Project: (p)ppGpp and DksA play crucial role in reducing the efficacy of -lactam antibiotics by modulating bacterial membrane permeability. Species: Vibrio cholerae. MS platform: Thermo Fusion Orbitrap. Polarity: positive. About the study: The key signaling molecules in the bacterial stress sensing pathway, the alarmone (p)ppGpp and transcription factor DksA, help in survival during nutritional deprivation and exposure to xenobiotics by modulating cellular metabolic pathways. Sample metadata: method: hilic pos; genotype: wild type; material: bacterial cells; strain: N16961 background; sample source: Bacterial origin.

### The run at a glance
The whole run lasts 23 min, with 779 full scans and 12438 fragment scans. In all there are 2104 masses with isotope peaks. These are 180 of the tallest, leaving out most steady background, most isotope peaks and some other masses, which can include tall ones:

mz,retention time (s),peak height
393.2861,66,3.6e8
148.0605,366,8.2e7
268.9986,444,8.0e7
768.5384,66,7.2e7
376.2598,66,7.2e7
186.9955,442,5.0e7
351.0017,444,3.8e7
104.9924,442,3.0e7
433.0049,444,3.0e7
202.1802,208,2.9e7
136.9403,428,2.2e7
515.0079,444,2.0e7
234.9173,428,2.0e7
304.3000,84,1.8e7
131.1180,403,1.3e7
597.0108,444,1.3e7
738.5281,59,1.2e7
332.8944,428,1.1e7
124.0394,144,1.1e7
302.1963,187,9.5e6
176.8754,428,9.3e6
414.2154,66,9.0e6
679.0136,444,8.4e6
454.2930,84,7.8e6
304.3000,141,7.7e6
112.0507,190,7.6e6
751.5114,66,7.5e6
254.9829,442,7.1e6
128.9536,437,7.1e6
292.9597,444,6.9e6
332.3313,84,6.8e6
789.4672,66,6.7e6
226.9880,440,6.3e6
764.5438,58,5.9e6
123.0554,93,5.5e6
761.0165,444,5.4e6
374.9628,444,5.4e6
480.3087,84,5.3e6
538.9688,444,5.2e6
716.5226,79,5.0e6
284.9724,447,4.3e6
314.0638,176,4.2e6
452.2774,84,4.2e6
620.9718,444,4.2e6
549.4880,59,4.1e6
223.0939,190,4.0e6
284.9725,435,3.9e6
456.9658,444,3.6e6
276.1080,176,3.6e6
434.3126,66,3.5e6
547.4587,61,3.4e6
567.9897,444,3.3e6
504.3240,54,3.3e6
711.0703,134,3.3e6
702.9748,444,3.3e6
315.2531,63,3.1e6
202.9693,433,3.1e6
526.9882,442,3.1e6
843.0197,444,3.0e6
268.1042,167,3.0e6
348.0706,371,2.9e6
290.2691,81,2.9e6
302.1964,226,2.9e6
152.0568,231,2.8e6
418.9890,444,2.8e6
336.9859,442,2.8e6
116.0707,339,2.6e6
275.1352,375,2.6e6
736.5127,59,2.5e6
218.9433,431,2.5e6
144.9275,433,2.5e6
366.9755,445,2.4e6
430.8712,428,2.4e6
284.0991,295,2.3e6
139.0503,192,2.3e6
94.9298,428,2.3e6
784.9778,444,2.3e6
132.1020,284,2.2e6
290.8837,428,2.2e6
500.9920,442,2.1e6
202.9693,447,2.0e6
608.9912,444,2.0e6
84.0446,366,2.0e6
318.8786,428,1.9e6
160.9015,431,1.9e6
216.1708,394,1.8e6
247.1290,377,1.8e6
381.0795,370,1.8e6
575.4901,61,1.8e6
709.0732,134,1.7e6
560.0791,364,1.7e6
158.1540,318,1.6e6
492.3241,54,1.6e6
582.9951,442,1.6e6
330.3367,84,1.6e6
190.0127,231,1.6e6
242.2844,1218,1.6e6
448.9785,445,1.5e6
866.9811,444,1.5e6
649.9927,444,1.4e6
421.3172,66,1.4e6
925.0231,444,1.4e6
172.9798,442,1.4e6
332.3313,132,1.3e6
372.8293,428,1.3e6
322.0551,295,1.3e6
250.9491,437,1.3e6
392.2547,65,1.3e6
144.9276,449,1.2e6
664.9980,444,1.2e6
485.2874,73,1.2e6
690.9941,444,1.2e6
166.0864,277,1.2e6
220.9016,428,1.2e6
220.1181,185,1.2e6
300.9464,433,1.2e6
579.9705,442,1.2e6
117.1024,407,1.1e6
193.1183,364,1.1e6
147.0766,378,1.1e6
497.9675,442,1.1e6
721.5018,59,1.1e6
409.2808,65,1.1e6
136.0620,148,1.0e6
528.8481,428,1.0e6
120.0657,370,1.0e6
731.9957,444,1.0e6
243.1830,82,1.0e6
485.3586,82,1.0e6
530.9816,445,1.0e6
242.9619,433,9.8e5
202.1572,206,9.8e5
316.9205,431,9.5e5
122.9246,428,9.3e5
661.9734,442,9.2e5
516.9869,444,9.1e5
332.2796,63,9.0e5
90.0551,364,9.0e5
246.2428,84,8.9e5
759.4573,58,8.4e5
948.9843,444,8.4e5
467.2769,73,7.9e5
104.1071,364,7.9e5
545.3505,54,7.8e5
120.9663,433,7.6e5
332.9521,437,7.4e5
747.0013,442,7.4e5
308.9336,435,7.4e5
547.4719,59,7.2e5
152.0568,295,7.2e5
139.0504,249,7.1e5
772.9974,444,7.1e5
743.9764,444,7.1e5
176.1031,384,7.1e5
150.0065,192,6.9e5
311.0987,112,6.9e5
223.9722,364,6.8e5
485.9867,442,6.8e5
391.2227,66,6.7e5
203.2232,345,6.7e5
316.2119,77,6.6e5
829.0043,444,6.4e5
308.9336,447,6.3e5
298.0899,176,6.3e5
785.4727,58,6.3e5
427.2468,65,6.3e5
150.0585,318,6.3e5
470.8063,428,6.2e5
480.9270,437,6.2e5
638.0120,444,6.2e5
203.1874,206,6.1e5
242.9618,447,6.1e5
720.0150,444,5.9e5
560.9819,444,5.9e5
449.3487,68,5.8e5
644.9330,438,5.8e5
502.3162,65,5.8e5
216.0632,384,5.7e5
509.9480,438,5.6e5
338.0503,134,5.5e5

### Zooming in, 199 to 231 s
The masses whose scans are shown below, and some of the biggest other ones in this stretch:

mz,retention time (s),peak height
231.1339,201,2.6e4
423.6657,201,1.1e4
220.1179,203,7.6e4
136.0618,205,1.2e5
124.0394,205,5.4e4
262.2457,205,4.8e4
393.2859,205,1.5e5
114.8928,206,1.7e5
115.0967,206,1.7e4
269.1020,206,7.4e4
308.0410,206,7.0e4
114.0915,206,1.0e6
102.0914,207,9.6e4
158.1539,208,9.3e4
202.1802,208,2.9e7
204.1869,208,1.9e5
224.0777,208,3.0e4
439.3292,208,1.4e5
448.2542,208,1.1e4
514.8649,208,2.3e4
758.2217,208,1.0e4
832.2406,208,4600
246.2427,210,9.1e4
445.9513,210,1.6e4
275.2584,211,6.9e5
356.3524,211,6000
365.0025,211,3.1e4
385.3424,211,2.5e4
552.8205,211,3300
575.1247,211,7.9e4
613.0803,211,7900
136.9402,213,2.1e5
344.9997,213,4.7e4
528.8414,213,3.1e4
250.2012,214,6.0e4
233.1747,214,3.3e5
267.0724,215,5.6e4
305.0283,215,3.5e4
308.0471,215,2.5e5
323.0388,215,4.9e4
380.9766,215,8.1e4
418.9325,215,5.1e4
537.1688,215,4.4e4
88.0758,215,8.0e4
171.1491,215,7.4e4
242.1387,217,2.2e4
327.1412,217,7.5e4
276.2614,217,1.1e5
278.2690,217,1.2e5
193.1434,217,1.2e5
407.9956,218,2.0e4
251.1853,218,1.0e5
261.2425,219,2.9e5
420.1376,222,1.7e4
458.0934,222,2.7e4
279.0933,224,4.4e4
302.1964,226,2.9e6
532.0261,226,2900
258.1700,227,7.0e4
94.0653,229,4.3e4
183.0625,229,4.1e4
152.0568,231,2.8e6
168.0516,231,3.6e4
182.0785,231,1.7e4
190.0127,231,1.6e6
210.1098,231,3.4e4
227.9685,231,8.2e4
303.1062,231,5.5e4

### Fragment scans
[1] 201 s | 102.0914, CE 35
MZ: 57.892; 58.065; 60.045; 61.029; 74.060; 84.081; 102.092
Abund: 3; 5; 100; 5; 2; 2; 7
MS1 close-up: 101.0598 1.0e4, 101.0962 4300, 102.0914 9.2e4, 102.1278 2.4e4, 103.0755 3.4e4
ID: Composition C5H12NO+; not identified further. Possibly formed in the source.

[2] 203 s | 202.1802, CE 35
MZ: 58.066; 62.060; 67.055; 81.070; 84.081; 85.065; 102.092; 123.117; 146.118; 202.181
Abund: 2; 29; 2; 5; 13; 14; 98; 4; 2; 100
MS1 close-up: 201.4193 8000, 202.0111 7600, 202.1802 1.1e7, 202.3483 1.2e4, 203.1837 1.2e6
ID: Diagnostic: 84.081 tetrahydropyridinium (piperidine type). [M+H]+ of 4-Hydroxy-1-(2-hydroxyethyl)-2,2,6,6-tetramethylpiperidine (C11H23NO2); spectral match. CC1(C)CC(O)CC(C)(C)N1CCO No standard was run, so an isomer is possible.

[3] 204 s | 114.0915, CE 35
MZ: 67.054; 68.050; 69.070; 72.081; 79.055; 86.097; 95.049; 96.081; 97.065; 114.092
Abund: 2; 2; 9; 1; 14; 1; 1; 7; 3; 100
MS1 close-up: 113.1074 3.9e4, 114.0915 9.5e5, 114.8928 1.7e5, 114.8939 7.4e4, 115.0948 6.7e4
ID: Composition C6H12NO+; not identified further.

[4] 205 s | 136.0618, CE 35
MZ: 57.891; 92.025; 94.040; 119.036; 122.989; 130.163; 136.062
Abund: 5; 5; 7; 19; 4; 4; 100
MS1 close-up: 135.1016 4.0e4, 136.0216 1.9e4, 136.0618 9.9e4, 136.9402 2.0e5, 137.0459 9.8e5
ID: Peaks explained: 119.036 C5H3N4+, 94.040 C4H4N3+, 92.025 C4H2N3+. Composition C5H6N5+; not identified further.

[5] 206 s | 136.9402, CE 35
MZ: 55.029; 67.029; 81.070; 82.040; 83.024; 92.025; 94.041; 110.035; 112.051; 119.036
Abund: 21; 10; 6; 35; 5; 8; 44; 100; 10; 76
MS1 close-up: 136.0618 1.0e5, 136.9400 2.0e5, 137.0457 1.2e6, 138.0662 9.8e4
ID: No annotation. The spectrum may be mixed.

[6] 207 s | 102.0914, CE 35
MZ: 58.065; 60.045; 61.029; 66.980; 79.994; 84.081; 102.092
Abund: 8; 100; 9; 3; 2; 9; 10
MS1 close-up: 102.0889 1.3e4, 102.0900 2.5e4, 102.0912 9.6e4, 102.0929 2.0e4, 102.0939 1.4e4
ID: Fragments: 84.081 C5H10N+, 60.045 C2H6NO+, 58.065 C3H8N+. Composition C5H12NO+; not identified further. Possibly formed in the source.

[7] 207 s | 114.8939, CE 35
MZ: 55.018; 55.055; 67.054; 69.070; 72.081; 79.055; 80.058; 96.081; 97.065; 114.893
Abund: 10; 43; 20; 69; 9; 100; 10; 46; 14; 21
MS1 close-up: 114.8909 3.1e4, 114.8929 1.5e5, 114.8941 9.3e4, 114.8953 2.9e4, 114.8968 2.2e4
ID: Unknown. The spectrum may be mixed.

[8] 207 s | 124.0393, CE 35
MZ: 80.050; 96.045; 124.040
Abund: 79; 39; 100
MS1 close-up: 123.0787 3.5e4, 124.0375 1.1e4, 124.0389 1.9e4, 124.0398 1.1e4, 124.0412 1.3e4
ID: Mass differences fit CO to 96.045, CO2 to 80.050. [M+H]+ of C6H5NO2; a weak lead is nicotinic acid, O=C(O)c1cccnc1 or something close to it. Class: Pyridines and derivatives. The spectrum may be mixed.
Structure candidates for C6H5NO2 [M+H]+, most likely first:
nicotinic acid, O=C(O)c1cccnc1 0.38
Isonicotinic acid, O=C(O)c1ccncc1 0.10
none of these 0.52

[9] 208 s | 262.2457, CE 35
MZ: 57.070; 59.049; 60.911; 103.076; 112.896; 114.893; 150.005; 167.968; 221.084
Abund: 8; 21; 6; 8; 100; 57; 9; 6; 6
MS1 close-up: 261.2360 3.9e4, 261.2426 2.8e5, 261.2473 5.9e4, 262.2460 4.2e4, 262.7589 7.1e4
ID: Composition C15H33O3+; not identified further. What was isolated is the M+1 isotope of that ion. The spectrum may be mixed.

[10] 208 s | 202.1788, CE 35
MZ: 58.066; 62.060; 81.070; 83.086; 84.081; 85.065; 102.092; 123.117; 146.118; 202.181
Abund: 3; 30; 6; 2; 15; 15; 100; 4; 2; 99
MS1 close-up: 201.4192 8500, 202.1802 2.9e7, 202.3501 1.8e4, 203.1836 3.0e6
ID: Low-mass fragments fit 102.092 C5H12NO+, 85.065 C5H9O+, 84.081 C5H10N+, 62.060 C2H8NO+.

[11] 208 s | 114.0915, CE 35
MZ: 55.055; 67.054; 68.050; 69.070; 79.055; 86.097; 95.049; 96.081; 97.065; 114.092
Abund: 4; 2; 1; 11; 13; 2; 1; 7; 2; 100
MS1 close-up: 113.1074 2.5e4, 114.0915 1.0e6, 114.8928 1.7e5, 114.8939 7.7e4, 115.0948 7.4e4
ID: Composition C6H12NO+; not identified further.

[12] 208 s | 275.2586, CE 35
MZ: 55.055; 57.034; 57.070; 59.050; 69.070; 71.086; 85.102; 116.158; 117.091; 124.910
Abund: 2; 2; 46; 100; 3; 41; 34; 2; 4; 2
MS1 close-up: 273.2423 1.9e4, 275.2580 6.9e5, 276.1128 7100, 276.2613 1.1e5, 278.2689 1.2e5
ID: Likely formula C16H34O3 ([M+H]+, ion C16H35O3+).
Structure candidates for C16H34O3 [M+H]+, most likely first:
1-(1-decoxypropan-2-yloxy)propan-2-ol, CCCCCCCCCCOCC(C)OCC(C)O 0.11
CC(C)CCCC(C)CCOCC(C)OCC(C)O (in silico) 0.08
none of these 0.81

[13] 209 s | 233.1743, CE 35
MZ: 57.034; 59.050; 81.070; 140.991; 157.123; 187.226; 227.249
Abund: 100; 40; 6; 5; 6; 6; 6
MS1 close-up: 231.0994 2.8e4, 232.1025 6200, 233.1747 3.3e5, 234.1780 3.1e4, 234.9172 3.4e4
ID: Composition C12H25O4+; not identified further.
Structure candidates, most likely first:
C=CCOCC(C)OCC(C)OCC(C)O as [M+H]+ 0.05
Tetrapropylene glycol, CC(O)COC(C)COC(C)COC(C)CO as [M+H-H2O]+ 0.05
none of these 0.90

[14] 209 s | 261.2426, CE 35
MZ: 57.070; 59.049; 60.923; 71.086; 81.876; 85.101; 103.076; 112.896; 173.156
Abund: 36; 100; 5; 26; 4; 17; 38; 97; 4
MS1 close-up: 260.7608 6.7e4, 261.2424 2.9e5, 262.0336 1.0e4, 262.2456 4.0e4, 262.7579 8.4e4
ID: Likely formula C15H32O3 ([M+H]+, ion C15H33O3+). Class: Organooxygen compounds.
Structure candidates for C15H32O3 [M+H]+, most likely first:
1-[2-(2-methoxyethoxy)ethoxy]decane, CCCCCCCCCCOCCOCCOC 0.45
none of these 0.55

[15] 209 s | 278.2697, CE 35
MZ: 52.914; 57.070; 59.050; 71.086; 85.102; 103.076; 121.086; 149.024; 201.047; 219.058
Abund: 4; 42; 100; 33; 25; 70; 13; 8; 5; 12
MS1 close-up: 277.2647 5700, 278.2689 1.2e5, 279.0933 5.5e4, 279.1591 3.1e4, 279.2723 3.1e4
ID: Assigned ions: 103.076 C5H11O2+, 59.050 C3H7O+, 57.070 C4H9+. [M+NH4]+ of C15H32O3; a weak lead is 1-[2-(2-methoxyethoxy)ethoxy]decane, CCCCCCCCCCOCCOCCOC or something close to it. Class: Organooxygen compounds.

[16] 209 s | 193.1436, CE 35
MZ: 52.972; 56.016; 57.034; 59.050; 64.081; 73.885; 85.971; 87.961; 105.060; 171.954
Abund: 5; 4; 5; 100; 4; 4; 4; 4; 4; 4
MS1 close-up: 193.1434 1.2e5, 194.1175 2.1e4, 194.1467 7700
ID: Peaks explained: 59.050 C3H7O+, 57.034 C3H5O+. Tentative composition C9H21O4+.
Structure candidates for C9H20O4 [M+H]+, most likely first:
2-[2-(2-hydroxypropoxy)propoxy]propan-1-ol, CC(O)COC(C)COC(C)CO 0.26
3-[3-(3-hydroxypropoxy)propoxy]propan-1-ol, OCCCOCCCOCCCO 0.10
CC(CO)OCCCOCCCO (in silico) 0.04
none of these 0.60

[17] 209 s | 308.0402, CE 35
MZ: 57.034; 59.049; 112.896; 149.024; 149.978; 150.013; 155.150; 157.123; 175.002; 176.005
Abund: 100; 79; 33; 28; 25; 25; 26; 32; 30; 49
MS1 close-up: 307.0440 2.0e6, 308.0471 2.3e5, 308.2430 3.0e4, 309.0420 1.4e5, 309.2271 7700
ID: Low-mass fragments fit 59.049 C3H7O+, 57.034 C3H5O+. The spectrum may be mixed.

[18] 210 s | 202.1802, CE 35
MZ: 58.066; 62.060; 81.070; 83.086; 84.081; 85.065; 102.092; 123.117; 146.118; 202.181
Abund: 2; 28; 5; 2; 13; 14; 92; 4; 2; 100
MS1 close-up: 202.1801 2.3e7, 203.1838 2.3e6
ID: [M+H]+ of 4-Hydroxy-1-(2-hydroxyethyl)-2,2,6,6-tetramethylpiperidine (C11H23NO2); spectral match. C1C(O)CC(C)(C)N(CCO)C1(C)C No standard was run, so an isomer is possible.

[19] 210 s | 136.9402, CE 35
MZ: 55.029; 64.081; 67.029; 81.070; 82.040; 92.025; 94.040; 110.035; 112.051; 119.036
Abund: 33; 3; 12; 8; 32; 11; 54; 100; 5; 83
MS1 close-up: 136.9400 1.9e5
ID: Unknown. The spectrum may be mixed.

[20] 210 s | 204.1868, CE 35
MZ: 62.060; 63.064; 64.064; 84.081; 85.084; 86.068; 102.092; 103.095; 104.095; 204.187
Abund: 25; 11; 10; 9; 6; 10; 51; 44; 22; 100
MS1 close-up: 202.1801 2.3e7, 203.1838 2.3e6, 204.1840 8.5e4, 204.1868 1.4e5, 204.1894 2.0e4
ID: Composition C11H24NO2+; not identified further. What was isolated is the M+2 isotope of that ion. The spectrum may be mixed.

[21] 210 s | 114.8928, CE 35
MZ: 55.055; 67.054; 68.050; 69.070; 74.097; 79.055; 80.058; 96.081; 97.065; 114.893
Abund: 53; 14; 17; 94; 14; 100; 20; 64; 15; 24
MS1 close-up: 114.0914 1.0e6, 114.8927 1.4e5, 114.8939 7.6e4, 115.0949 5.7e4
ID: Unknown. The spectrum may be mixed.

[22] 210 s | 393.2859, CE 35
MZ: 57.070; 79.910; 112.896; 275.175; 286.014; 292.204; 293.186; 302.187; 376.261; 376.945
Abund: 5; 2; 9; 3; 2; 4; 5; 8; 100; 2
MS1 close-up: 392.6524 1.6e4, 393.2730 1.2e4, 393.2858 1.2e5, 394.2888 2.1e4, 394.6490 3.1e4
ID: Mass differences fit NH3 to 376.261. [M+NH4]+ of C21H33N3O3; a weak lead is CC(C)(C)C(=O)Nc1cc(NC(=O)C(C)(C)C)cc(NC(=O)C(C)(C)C)c1 or something close to it. Class: Benzene and substituted derivatives.
Structure candidates for C21H33N3O3 [M+NH4]+, most likely first:
CC(C)(C)C(=O)Nc1cc(NC(=O)C(C)(C)C)cc(NC(=O)C(C)(C)C)c1 0.36
none of these 0.64

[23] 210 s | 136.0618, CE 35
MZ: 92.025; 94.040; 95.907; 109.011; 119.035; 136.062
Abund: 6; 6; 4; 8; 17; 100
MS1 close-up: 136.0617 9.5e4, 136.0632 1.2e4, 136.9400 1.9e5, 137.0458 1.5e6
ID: Fragment formulas: 119.035 C5H3N4+, 94.040 C4H4N3+, 92.025 C4H2N3+. Composition C5H6N5+; not identified further. Class: Imidazopyrimidines.

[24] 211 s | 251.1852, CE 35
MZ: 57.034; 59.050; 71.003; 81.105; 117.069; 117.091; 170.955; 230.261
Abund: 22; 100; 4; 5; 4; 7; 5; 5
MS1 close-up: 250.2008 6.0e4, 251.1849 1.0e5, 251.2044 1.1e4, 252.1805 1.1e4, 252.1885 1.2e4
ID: Fragments: 59.050 C3H7O+, 57.034 C3H5O+. [M+H]+ of C12H26O5; a weak lead is Tetrapropylene glycol, CC(O)COC(C)COC(C)COC(C)CO or something close to it.
Structure candidates for C12H26O5 [M+H]+, most likely first:
Tetrapropylene glycol, CC(O)COC(C)COC(C)COC(C)CO 0.38
CC(O)COCC(C)OC(C)COCC(C)O 0.07
1-[2-[2-(2-hydroxypropoxy)propoxy]propoxy]propan-2-ol, CC(O)COCC(C)OCC(C)OCC(C)O 0.06
3-[3-[3-(3-hydroxypropoxy)propoxy]propoxy]propan-1-ol, OCCCOCCCOCCCOCCCO 0.04
none of these 0.45

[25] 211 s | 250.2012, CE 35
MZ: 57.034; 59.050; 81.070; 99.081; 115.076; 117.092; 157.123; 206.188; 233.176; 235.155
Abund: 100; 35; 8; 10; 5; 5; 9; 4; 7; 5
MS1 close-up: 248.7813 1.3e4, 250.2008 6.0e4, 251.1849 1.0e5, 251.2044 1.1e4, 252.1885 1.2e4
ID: Peaks explained: 157.123 C9H17O2+, 99.081 C6H11O+, 59.050 C3H7O+, 57.034 C3H5O+. Tentative composition C12H28NO4+.
Structure candidates for C12H24O4 [M+NH4]+, most likely first:
C=CCOCC(C)OCC(C)OCC(C)O 0.31
2-[2-(2-prop-2-enoxypropoxy)propoxy]propan-1-ol, C=CCOC(C)COC(C)COC(C)CO 0.05
none of these 0.64

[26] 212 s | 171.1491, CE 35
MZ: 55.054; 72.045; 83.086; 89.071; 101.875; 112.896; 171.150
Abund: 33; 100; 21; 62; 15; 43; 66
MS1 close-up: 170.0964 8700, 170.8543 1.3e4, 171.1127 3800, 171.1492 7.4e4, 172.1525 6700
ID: [M+H]+ of C9H18N2O; best candidate, uncertain: 3-Cyclohexyl-1,1-dimethylurea, CN(C)C(=O)NC1CCCCC1.
Structure candidates for C9H18N2O [M+H]+, most likely first:
3-Cyclohexyl-1,1-dimethylurea, CN(C)C(=O)NC1CCCCC1 0.60
N,N,4,4,6-pentamethyl-5,6-dihydro-1,3-oxazin-2-amine, CC1CC(C)(C)N=C(N(C)C)O1 0.05
none of these 0.35

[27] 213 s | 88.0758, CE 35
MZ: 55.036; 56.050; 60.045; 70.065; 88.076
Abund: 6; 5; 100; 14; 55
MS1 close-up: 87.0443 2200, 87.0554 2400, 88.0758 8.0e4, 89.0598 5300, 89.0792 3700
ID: Mass differences fit H2O to 70.065, C2H4 to 60.045. Likely formula C4H9NO ([M+H]+, ion C4H10NO+).
Structure candidates for C4H9NO [M+H]+, most likely first:
N-ethylacetamide, CCNC(C)=O 0.14
Butyramide, CCCC(N)=O 0.08
none of these 0.78

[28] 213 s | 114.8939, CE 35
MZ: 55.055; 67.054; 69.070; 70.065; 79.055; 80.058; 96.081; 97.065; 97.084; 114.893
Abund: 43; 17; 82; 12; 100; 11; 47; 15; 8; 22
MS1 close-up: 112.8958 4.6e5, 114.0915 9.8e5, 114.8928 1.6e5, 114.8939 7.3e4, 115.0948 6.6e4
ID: Unknown. The spectrum may be mixed.

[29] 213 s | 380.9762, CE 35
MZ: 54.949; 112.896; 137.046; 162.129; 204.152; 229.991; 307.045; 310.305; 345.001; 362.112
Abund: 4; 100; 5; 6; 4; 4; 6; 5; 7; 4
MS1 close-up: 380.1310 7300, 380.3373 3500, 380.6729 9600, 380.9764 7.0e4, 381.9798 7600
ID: Reads as inorganic or metal-containing ion. A better scan would help confirm this.

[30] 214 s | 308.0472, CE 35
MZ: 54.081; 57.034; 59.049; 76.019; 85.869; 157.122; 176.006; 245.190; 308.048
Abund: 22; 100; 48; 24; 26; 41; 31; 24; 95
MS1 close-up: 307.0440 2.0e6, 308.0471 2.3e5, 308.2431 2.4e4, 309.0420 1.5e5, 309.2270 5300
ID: Mass differences fit C5H8O4 to 176.006. Likely Inosine, O=c1nc[nH]c2c1ncn2C1OC(CO)C(O)C1O or a close isomer (C10H12N4O5, [M+K]+). What was isolated is the M+1 isotope of that ion.

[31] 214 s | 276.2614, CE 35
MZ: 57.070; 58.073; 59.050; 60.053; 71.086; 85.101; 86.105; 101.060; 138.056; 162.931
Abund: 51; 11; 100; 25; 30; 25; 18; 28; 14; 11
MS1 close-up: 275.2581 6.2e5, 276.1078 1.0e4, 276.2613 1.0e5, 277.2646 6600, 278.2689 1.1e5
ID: Likely formula C16H34O3 ([M+H]+, ion C16H35O3+). What was isolated is the M+1 isotope of that ion.

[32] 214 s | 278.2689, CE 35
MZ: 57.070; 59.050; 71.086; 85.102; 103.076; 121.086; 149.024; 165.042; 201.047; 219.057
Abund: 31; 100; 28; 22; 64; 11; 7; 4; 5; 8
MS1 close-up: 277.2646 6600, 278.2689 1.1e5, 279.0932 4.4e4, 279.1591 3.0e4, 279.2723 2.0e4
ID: [M+NH4]+ of C15H32O3; a weak lead is 1-[2-(2-methoxyethoxy)ethoxy]decane, CCCCCCCCCCOCCOCCOC or something close to it. Class: Organooxygen compounds.

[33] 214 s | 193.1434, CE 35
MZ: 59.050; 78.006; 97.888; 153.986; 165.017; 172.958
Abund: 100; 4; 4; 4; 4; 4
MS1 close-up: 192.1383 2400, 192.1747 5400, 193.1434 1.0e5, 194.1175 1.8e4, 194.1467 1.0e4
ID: Tentative composition C9H21O4+.

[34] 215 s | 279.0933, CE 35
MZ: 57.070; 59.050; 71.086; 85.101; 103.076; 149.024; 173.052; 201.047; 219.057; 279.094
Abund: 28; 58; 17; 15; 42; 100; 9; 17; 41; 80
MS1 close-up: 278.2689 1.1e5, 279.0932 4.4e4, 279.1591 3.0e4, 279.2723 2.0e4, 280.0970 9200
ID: Tentative composition C18H16OP+. The spectrum may be mixed.

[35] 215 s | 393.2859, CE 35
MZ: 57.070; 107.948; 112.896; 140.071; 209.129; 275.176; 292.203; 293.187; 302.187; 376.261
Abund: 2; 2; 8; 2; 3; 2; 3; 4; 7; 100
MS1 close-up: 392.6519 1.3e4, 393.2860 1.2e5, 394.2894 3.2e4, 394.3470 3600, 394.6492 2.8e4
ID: Mass differences fit NH3 to 376.261. [M+NH4]+ of C21H33N3O3; a weak lead is CC(C)(C)C(=O)Nc1cc(NC(=O)C(C)(C)C)cc(NC(=O)C(C)(C)C)c1 or something close to it. Class: Benzene and substituted derivatives.
Structure candidates for C21H33N3O3 [M+NH4]+, most likely first:
CC(C)(C)C(=O)Nc1cc(NC(=O)C(C)(C)C)cc(NC(=O)C(C)(C)C)c1 0.36
none of these 0.64

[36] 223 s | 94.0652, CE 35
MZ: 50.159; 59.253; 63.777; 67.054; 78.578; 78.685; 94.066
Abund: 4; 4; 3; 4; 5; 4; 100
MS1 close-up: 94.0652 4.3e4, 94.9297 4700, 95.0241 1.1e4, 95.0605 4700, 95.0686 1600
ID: Mass differences fit HCN to 67.054. Composition C6H8N+; not identified further. A better scan would help confirm this.

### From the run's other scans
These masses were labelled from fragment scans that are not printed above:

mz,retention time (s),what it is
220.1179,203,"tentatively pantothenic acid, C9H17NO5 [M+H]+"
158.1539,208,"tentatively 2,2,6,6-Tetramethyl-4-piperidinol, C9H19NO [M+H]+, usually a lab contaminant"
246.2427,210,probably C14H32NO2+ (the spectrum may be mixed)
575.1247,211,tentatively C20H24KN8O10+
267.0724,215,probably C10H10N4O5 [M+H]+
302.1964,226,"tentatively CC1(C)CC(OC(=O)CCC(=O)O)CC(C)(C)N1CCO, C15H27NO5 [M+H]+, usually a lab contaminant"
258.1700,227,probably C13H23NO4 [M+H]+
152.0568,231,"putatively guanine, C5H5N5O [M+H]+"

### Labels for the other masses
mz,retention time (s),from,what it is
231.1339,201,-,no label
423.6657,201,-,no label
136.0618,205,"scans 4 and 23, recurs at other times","C5H6N5+ (perhaps background, or a peak's tail)"
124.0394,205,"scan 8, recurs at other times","tentatively nicotinic acid or an isomer, C6H5NO2 [M+H]+ (the spectrum may be mixed) (perhaps background, or a peak's tail)"
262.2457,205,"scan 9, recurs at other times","perhaps an isotope peak of C15H33O3+ (perhaps background, or a peak's tail)"
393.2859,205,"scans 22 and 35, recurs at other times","tentatively CC(C)(C)C(=O)Nc1cc(NC(=O)C(C)(C)C)cc(NC(=O)C(C)(C)C)c1 or an isomer, C21H33N3O3 [M+NH4]+, usually a lab contaminant (perhaps background, or a peak's tail)"
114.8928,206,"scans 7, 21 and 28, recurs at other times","no label (perhaps background, or a peak's tail)"
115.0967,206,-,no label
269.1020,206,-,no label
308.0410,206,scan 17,no label
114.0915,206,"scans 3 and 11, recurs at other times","C6H12NO+ (perhaps background, or a peak's tail)"
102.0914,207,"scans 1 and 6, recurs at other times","C5H12NO+ (perhaps background, or a peak's tail)"
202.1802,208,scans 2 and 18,"putatively 4-Hydroxy-1-(2-hydroxyethyl)-2,2,6,6-tetramethylpiperidine, C11H23NO2 [M+H]+, usually a lab contaminant"
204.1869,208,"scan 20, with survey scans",probably an isotope peak of 202.1802
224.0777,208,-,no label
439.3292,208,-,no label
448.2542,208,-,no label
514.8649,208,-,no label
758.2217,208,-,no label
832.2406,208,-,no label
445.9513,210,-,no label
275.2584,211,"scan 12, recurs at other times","probably C16H34O3 [M+H]+ (perhaps background, or a peak's tail)"
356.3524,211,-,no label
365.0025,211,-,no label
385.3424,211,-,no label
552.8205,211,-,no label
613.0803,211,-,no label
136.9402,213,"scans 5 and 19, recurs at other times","no label (perhaps background, or a peak's tail)"
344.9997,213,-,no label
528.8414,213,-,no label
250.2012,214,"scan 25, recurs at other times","tentatively C12H28NO4+ (perhaps background, or a peak's tail)"
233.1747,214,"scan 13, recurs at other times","C12H25O4+ (perhaps background, or a peak's tail)"
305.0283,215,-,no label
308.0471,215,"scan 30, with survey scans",probably an isotope peak of 307.0440
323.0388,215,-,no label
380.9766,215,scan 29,probably an inorganic or metal-containing ion
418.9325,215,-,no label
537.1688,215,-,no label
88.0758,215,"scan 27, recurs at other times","probably C4H9NO [M+H]+ (perhaps background, or a peak's tail)"
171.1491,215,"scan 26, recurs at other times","tentatively 3-Cyclohexyl-1,1-dimethylurea, C9H18N2O [M+H]+ (perhaps background, or a peak's tail)"
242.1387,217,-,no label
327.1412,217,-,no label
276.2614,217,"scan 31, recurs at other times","perhaps an isotope peak of C16H35O3+ (perhaps background, or a peak's tail)"
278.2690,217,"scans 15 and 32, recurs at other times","tentatively 1-[2-(2-methoxyethoxy)ethoxy]decane or an isomer, C15H32O3 [M+NH4]+, usually a lab contaminant (perhaps background, or a peak's tail)"
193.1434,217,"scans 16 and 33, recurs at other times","tentatively C9H21O4+ (perhaps background, or a peak's tail)"
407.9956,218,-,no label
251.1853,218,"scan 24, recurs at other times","tentatively Tetrapropylene glycol or an isomer, C12H26O5 [M+H]+, usually a lab contaminant (perhaps background, or a peak's tail)"
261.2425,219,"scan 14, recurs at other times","probably C15H32O3 [M+H]+ (perhaps background, or a peak's tail)"
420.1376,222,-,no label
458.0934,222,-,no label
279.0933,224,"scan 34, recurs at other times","tentatively C18H16OP+ (the spectrum may be mixed) (perhaps background, or a peak's tail)"
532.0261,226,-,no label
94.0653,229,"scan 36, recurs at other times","probably C6H8N+ (perhaps background, or a peak's tail)"
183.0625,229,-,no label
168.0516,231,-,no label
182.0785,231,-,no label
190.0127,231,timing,probably [M+K]+ of the molecule that gives 152.0568 (putatively guanine)
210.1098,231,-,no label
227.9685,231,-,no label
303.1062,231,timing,probably [2M+H]+ of the molecule that gives 152.0568 (putatively guanine)

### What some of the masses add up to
- At 231 s, 3 masses probably come from one molecule, putatively guanine (C5H5N5O): 152.0568 [M+H]+, 190.0127 [M+K]+ and 303.1062 [2M+H]+.